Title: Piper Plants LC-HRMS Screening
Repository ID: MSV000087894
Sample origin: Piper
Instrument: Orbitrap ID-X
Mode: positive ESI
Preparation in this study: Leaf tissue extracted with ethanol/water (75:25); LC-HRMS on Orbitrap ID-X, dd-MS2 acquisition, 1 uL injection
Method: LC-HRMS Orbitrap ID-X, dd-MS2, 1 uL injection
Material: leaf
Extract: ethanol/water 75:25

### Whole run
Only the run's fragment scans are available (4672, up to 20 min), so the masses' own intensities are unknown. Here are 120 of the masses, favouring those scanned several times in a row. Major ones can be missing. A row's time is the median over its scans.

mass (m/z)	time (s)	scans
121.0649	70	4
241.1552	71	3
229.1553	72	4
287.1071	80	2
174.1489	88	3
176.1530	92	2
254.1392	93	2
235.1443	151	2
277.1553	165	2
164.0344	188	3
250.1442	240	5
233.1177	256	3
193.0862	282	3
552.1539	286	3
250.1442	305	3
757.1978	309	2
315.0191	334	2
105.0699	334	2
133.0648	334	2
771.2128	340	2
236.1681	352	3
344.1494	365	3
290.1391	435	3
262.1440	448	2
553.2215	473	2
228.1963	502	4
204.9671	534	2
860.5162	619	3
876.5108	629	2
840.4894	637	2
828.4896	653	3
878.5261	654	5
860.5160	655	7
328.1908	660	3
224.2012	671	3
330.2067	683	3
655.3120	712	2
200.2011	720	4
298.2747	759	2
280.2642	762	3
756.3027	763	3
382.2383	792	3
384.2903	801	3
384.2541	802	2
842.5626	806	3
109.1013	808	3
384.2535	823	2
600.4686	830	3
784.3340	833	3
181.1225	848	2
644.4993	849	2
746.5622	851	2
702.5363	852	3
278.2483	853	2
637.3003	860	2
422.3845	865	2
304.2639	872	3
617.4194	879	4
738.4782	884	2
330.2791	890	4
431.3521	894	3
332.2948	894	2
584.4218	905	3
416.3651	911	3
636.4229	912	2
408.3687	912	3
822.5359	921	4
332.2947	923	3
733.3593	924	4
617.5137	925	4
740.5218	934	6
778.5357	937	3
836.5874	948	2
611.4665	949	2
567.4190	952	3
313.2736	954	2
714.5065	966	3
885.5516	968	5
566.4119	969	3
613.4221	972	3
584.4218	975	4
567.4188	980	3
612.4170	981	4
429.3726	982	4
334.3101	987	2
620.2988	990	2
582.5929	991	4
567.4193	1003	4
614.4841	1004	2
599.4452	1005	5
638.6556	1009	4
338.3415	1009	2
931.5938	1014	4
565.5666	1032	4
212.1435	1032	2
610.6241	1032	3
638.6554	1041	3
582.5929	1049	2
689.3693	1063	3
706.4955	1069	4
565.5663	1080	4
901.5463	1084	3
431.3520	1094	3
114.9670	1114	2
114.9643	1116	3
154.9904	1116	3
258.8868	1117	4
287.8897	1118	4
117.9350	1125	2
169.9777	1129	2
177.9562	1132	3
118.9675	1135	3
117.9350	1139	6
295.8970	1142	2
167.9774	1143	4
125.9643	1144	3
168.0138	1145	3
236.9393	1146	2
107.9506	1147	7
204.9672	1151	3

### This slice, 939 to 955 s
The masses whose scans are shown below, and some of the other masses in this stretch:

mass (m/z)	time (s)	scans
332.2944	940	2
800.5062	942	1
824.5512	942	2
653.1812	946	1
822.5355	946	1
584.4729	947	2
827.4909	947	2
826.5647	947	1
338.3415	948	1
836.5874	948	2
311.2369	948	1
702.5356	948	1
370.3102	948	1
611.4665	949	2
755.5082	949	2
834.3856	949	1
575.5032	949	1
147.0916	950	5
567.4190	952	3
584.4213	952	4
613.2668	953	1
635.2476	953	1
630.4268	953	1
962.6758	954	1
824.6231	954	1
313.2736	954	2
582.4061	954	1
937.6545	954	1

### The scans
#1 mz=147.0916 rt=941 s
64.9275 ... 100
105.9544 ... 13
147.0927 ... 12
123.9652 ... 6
Ion formula probably C9H11N2+. The call may need more than this one scan. Much of the strong signal is not assigned to this ion.

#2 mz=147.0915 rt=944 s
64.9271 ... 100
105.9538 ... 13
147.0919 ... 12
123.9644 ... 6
Ion formula probably C9H11N2+. The call may need more than this one scan. Much of the strong signal is not assigned to this ion.

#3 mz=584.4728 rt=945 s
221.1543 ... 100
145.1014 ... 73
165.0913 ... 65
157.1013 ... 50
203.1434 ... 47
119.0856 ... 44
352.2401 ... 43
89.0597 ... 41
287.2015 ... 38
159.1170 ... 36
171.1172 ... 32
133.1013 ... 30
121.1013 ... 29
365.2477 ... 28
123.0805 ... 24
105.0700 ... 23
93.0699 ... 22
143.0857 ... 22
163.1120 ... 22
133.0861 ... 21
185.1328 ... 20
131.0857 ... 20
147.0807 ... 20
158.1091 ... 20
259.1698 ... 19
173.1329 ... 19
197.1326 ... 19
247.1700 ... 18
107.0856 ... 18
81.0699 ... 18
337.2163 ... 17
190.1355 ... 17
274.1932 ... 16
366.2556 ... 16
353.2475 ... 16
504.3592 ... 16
Low-mass fragments fit 173.1329 C13H17+, 171.1172 C13H15+, 165.0913 C10H13O2+, 163.1120 C11H15O+, 159.1170 C12H15+, 157.1013 C12H13+, 145.1014 C11H13+, 143.0857 C11H11+, 133.1013 C10H13+, 133.0861 C6H13O3+, 131.0857 C10H11+, 123.0805 C8H11O+, 121.1013 C9H13+, 119.0856 C9H11+, 107.0856 C8H11+, 105.0700 C8H9+, 93.0699 C7H9+, 89.0597 C4H9O2+, 81.0699 C6H9+. Possible markers: 133.0861 (polyethylene glycol unit), 89.0597 (polyethylene glycol unit).

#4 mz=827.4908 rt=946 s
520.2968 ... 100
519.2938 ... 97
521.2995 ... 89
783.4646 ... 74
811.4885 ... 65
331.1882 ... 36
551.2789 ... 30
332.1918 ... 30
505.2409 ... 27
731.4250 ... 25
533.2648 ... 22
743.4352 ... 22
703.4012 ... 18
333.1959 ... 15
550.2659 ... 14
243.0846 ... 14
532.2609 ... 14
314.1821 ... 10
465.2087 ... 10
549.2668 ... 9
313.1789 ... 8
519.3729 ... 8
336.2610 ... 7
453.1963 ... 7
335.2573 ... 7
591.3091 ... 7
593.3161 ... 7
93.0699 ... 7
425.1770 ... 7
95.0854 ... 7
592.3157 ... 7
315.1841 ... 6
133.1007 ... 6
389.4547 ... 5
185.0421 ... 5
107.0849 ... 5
Low-mass fragments fit 133.1007 C10H13+, 95.0854 C7H11+, 93.0699 C7H9+.

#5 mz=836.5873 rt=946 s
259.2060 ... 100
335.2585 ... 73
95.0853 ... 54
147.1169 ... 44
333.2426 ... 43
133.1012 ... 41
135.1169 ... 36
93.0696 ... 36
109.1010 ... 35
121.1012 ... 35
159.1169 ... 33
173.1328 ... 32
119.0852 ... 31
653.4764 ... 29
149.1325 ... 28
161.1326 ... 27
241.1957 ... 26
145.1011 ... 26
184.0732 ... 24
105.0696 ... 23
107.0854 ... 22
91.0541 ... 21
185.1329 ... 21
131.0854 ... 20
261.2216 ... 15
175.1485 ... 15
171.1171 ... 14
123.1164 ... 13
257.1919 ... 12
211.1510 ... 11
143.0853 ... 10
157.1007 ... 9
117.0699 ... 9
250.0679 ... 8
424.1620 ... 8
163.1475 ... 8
Low-mass fragments fit 173.1328 C13H17+, 171.1171 C13H15+, 163.1475 C12H19+, 161.1326 C12H17+, 159.1169 C12H15+, 157.1007 C12H13+, 149.1325 C11H17+, 147.1169 C11H15+, 145.1011 C11H13+, 143.0853 C11H11+, 135.1169 C10H15+, 133.1012 C10H13+, 131.0854 C10H11+, 123.1164 C9H15+, 121.1012 C9H13+, 119.0852 C9H11+, 117.0699 C9H9+, 109.1010 C8H13+, 107.0854 C8H11+, 105.0696 C8H9+, 95.0853 C7H11+, 93.0696 C7H9+, 91.0541 C7H7+. Possible markers: 91.0541 (benzyl or tropylium).

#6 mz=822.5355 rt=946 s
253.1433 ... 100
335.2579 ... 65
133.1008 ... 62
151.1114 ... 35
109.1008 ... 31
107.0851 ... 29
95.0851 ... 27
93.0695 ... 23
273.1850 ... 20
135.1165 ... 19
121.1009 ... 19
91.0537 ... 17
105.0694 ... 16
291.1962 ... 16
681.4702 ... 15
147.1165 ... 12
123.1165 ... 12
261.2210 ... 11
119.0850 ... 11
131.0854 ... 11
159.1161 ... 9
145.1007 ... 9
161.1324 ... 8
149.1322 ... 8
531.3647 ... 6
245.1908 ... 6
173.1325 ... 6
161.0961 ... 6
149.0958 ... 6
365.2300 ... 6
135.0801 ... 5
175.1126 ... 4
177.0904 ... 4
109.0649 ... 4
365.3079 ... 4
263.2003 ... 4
Low-mass fragments fit 173.1325 C13H17+, 161.1324 C12H17+, 159.1161 C12H15+, 151.1114 C10H15O+, 149.1322 C11H17+, 149.0958 C10H13O+, 147.1165 C11H15+, 145.1007 C11H13+, 135.1165 C10H15+, 133.1008 C10H13+, 131.0854 C10H11+, 123.1165 C9H15+, 121.1009 C9H13+, 119.0850 C9H11+, 109.1008 C8H13+, 107.0851 C8H11+, 105.0694 C8H9+, 95.0851 C7H11+, 93.0695 C7H9+, 91.0537 C7H7+. Possible markers: 91.0537 (benzyl or tropylium).

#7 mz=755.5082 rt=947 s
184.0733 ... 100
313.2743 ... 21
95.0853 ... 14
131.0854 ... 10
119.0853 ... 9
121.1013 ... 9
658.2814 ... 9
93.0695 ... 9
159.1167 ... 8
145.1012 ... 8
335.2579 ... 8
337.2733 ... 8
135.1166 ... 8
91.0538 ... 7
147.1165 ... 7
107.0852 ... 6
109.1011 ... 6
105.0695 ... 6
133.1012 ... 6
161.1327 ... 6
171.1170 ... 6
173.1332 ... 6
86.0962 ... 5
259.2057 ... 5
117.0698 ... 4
Low-mass fragments fit 171.1170 C13H15+, 161.1327 C12H17+, 159.1167 C12H15+, 147.1165 C11H15+, 145.1012 C11H13+, 135.1166 C10H15+, 133.1012 C10H13+, 131.0854 C10H11+, 121.1013 C9H13+, 119.0853 C9H11+, 109.1011 C8H13+, 107.0852 C8H11+, 105.0695 C8H9+, 95.0853 C7H11+, 93.0695 C7H9+, 91.0538 C7H7+. Formula candidates: C38H76O12P+ 0.33; C45H71O9+ 0.12; C43H72NaO9+ 0.11.

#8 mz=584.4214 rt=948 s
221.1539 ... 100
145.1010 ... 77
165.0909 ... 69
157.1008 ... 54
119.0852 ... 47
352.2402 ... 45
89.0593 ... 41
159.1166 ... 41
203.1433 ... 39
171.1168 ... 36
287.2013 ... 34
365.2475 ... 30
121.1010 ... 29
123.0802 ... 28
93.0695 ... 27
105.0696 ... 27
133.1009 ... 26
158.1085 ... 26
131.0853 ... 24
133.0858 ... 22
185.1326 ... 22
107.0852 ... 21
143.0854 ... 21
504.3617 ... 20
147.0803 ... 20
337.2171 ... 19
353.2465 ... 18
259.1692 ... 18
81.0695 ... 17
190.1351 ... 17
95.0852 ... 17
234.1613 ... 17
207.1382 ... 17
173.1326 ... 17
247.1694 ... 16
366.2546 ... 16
Low-mass fragments fit 173.1326 C13H17+, 171.1168 C13H15+, 159.1166 C12H15+, 157.1008 C12H13+, 145.1010 C11H13+, 143.0854 C11H11+, 133.1009 C10H13+, 133.0858 C6H13O3+, 131.0853 C10H11+, 123.0802 C8H11O+, 121.1010 C9H13+, 119.0852 C9H11+, 107.0852 C8H11+, 105.0696 C8H9+, 95.0852 C7H11+, 93.0695 C7H9+, 89.0593 C4H9O2+, 81.0695 C6H9+. Possible markers: 133.0858 (polyethylene glycol unit), 89.0593 (polyethylene glycol unit).

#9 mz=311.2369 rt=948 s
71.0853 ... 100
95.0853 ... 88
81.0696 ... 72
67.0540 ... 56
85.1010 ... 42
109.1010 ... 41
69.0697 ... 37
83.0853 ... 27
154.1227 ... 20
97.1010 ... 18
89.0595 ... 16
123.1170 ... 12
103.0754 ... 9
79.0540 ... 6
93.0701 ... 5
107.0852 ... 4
Ion formula probably C22H31O+.
Assigned peaks:
  67.0540 = C5H7+
  69.0697 = C5H9+
  71.0853 = C5H11+
  79.0540 = C6H7+
  81.0696 = C6H9+
  83.0853 = C6H11+
  85.1010 = C6H13+
  93.0701 = C7H9+
  95.0853 = C7H11+
  97.1010 = C7H13+
  107.0852 = C8H11+
  109.1010 = C8H13+
  123.1170 = C9H15+

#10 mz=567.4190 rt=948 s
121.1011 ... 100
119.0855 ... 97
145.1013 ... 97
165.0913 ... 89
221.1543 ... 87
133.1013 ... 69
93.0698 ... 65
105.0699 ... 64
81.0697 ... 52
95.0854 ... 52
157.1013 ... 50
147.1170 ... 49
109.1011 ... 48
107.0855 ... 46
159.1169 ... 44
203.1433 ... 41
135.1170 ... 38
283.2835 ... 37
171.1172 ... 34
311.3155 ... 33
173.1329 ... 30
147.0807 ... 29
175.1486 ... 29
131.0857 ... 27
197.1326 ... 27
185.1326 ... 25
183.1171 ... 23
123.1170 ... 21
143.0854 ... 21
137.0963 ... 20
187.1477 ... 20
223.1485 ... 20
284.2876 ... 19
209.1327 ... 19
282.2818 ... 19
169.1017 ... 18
Ion C40H55O2+, likely [M+H]+ of C40H54O2; structure open. Likely class: Prenol lipids.
Possible structures for C40H54O2 [M+H]+ (probability):
  Diatoxanthin, CC(C#CC1=C(C)CC(O)CC1(C)C)=CC=CC(C)=CC=CC=C(C)C=CC=C(C)C=CC1=C(C)CC(O)CC1(C)C (7%)
  CC(C#CC1=C(C)CCCC1(C)C)=CC=CC(C)=CC=CC=C(C)C=CC=C(C)C=CC12OC(CC1(C)C)CC2(C)O (in silico) (3%)
  not listed (90%)
Assigned peaks:
  81.0697 = C6H9+
  93.0698 = C7H9+
  95.0854 = C7H11+
  105.0699 = C8H9+
  107.0855 = C8H11+
  109.1011 = C8H13+
  119.0855 = C9H11+
  121.1011 = C9H13+
  123.1170 = C9H15+
  131.0857 = C10H11+
  133.1013 = C10H13+
  135.1170 = C10H15+
  137.0963 = C9H13O+
  143.0854 = C11H11+
  145.1013 = C11H13+
  147.0807 = C10H11O+
  147.1170 = C11H15+
  157.1013 = C12H13+
  159.1169 = C12H15+
  165.0913 = C10H13O2+
  169.1017 = C13H13+
  171.1172 = C13H15+
  173.1329 = C13H17+
  175.1486 = C13H19+
  183.1171 = C14H15+
  185.1326 = C14H17+
  187.1477 = C14H19+
  197.1326 = C15H17+
  203.1433 = C14H19O+
  209.1327 = C16H17+
  221.1543 = C14H21O2+
  223.1485 = C17H19+

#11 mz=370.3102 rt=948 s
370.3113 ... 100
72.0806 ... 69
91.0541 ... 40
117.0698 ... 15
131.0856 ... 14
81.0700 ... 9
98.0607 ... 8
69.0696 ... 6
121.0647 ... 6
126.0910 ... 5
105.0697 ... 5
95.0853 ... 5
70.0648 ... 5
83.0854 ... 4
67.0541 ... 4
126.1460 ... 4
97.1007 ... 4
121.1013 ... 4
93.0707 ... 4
Composition C25H40NO+; not identified further.
Possible structures for C25H39NO [M+H]+ (probability):
  15-phenyl-1-pyrrolidin-1-ylpentadec-9-en-1-one, O=C(CCCCCCCC=CCCCCCc1ccccc1)N1CCCC1 (23%)
  not listed (77%)
Assigned peaks:
  67.0541 = C5H7+
  69.0696 = C5H9+
  70.0648 = C4H8N+
  72.0806 = C4H10N+
  81.0700 = C6H9+
  83.0854 = C6H11+
  91.0541 = C7H7+
  93.0707 = C7H9+
  95.0853 = C7H11+
  97.1007 = C7H13+
  98.0607 = C5H8NO+
  105.0697 = C8H9+
  117.0698 = C9H9+
  121.0647 = C8H9O+
  121.1013 = C9H13+
  126.0910 = C7H12NO+
  131.0856 = C10H11+
  370.3113 = C25H40NO+ (precursor)

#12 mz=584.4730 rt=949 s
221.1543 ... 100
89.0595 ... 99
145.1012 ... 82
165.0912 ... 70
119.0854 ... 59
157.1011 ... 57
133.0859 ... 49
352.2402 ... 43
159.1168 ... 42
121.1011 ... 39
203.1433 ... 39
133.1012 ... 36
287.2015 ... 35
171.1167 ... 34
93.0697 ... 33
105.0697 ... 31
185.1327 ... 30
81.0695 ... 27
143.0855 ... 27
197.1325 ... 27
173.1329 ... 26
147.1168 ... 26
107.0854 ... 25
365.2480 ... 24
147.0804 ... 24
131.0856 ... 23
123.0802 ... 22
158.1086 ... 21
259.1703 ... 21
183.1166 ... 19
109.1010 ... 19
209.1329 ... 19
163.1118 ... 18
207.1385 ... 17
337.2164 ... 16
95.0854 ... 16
Ion formula probably C30H66NO9+. The call may need more than this one scan.
Possible structures for C30H62O9 [M+NH4]+ (probability):
  CCCCCCCCCCCCCCOCCOCCOCCOCCOCCOCCOCCOCCO (19%)
  not listed (81%)
Assigned peaks:
  81.0695 = C6H9+
  89.0595 = C4H9O2+
  93.0697 = C7H9+
  95.0854 = C7H11+
  105.0697 = C8H9+
  107.0854 = C8H11+
  109.1010 = C8H13+
  119.0854 = C9H11+
  121.1011 = C9H13+
  123.0802 = C8H11O+
  131.0856 = C10H11+
  133.0859 = C6H13O3+
  133.1012 = C10H13+
  143.0855 = C11H11+
  145.1012 = C11H13+
  147.0804 = C10H11O+
  147.1168 = C11H15+
  157.1011 = C12H13+
  158.1086 = C12H14+•
  159.1168 = C12H15+
  163.1118 = C11H15O+
  165.0912 = C10H13O2+
  171.1167 = C13H15+
  173.1329 = C13H17+
  183.1166 = C14H15+
  185.1327 = C14H17+
  197.1325 = C15H17+
  203.1433 = C14H19O+
  207.1385 = C13H19O2+
  209.1329 = C16H17+
  221.1543 = C14H21O2+

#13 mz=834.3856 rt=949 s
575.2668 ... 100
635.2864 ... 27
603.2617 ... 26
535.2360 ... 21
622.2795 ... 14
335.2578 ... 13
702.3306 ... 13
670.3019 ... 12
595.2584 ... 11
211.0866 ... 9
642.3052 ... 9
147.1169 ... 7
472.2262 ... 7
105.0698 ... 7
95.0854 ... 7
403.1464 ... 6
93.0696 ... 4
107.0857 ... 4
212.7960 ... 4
Low-mass fragments fit 147.1169 C11H15+, 105.0698 C8H9+, 95.0854 C7H11+.

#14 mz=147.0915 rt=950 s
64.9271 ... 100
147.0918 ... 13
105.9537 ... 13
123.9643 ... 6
Ion formula probably C9H11N2+. The call may need more than this one scan. Much of the strong signal is not assigned to this ion.

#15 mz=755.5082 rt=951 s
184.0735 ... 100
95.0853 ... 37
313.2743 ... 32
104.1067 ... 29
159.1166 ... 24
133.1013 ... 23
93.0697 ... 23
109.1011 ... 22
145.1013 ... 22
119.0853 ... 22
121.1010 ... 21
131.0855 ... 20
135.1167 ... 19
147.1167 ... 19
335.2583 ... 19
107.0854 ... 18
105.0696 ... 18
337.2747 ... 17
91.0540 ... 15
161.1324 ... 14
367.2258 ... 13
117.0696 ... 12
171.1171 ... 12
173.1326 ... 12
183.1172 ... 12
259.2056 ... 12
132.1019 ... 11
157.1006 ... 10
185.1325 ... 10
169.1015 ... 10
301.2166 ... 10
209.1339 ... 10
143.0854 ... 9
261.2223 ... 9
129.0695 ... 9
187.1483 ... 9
Low-mass fragments fit 173.1326 C13H17+, 171.1171 C13H15+, 169.1015 C13H13+, 161.1324 C12H17+, 159.1166 C12H15+, 157.1006 C12H13+, 147.1167 C11H15+, 145.1013 C11H13+, 143.0854 C11H11+, 135.1167 C10H15+, 133.1013 C10H13+, 132.1019 C6H14NO2+, 131.0855 C10H11+, 129.0695 C10H9+, 121.1010 C9H13+, 119.0853 C9H11+, 117.0696 C9H9+, 109.1011 C8H13+, 107.0854 C8H11+, 105.0696 C8H9+, 104.1067 C5H14NO+, 95.0853 C7H11+, 93.0697 C7H9+, 91.0540 C7H7+. Possible markers: 104.1067 (choline), 91.0540 (benzyl or tropylium).

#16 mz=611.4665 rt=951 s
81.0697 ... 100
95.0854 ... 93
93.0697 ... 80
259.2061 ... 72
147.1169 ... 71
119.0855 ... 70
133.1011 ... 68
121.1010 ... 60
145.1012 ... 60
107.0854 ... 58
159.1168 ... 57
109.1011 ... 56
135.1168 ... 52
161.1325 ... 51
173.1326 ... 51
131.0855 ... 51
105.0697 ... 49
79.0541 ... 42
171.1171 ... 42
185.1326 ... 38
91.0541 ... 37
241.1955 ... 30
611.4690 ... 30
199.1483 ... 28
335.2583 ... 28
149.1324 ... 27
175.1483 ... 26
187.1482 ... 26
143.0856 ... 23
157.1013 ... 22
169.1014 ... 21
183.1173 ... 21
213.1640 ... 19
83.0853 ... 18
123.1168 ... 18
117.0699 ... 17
Composition C39H63O5+; not identified further.
Assigned peaks:
  79.0541 = C6H7+
  81.0697 = C6H9+
  83.0853 = C6H11+
  91.0541 = C7H7+
  93.0697 = C7H9+
  95.0854 = C7H11+
  105.0697 = C8H9+
  107.0854 = C8H11+
  109.1011 = C8H13+
  117.0699 = C9H9+
  119.0855 = C9H11+
  121.1010 = C9H13+
  123.1168 = C9H15+
  131.0855 = C10H11+
  133.1011 = C10H13+
  135.1168 = C10H15+
  143.0856 = C11H11+
  145.1012 = C11H13+
  147.1169 = C11H15+
  149.1324 = C11H17+
  157.1013 = C12H13+
  159.1168 = C12H15+
  161.1325 = C12H17+
  169.1014 = C13H13+
  171.1171 = C13H15+
  173.1326 = C13H17+
  175.1483 = C13H19+
  183.1173 = C14H15+
  185.1326 = C14H17+
  187.1482 = C14H19+
  199.1483 = C15H19+
  213.1640 = C16H21+
  241.1955 = C18H25+
  259.2061 = C18H27O+
  335.2583 = C21H35O3+
  611.4690 = C39H63O5+ (precursor)

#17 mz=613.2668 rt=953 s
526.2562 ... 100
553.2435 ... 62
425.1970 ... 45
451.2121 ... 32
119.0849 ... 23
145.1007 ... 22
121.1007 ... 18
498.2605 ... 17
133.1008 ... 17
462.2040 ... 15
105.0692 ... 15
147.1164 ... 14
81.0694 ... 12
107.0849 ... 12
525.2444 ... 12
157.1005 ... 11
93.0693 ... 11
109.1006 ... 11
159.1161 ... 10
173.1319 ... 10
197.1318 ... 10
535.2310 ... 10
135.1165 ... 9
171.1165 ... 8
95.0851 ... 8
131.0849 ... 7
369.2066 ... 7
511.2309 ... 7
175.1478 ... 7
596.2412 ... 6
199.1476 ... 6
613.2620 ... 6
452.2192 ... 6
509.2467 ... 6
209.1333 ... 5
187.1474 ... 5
Neutral losses: C2H4O2 to 553.2435, C6H10O5 to 451.2121. Low-mass fragments fit 173.1319 C13H17+, 171.1165 C13H15+, 159.1161 C12H15+, 157.1005 C12H13+, 147.1164 C11H15+, 145.1007 C11H13+, 135.1165 C10H15+, 133.1008 C10H13+, 131.0849 C10H11+, 121.1007 C9H13+, 119.0849 C9H11+, 109.1006 C8H13+, 107.0849 C8H11+, 105.0692 C8H9+, 95.0851 C7H11+, 93.0693 C7H9+, 81.0694 C6H9+. Formula candidates: C33H41O11+ 0.20; C34H37N4O7+ 0.18.

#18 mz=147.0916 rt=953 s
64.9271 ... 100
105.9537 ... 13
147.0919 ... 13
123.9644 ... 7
Ion formula probably C9H11N2+. The call may need more than this one scan. Much of the strong signal is not assigned to this ion.

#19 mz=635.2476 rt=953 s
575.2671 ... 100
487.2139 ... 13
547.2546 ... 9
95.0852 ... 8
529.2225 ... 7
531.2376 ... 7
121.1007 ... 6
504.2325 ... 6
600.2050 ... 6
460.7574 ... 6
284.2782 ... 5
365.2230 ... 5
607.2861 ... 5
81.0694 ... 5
Low-mass fragments fit 121.1007 C9H13+, 95.0852 C7H11+, 81.0694 C6H9+.

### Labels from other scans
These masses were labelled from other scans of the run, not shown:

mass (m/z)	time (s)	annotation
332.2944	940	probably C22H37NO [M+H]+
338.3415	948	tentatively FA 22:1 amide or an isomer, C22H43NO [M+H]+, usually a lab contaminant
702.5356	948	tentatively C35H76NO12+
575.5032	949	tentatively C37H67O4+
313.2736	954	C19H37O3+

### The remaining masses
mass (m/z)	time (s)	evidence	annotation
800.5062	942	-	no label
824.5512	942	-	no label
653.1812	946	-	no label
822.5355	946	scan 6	no label
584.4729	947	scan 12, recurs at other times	tentatively C30H66NO9+ (perhaps background, or a peak's tail)
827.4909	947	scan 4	no label
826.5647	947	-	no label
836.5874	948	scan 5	no label
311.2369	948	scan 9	tentatively C22H31O+
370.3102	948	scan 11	C25H40NO+
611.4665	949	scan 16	C39H63O5+
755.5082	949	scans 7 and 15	no label
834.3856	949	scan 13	no label
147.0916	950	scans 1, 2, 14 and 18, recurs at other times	tentatively C9H11N2+ (the spectrum may be mixed) (perhaps background, or a peak's tail)
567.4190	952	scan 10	probably C40H54O2 [M+H]+
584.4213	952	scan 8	no label
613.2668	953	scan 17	no label
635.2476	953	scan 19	no label
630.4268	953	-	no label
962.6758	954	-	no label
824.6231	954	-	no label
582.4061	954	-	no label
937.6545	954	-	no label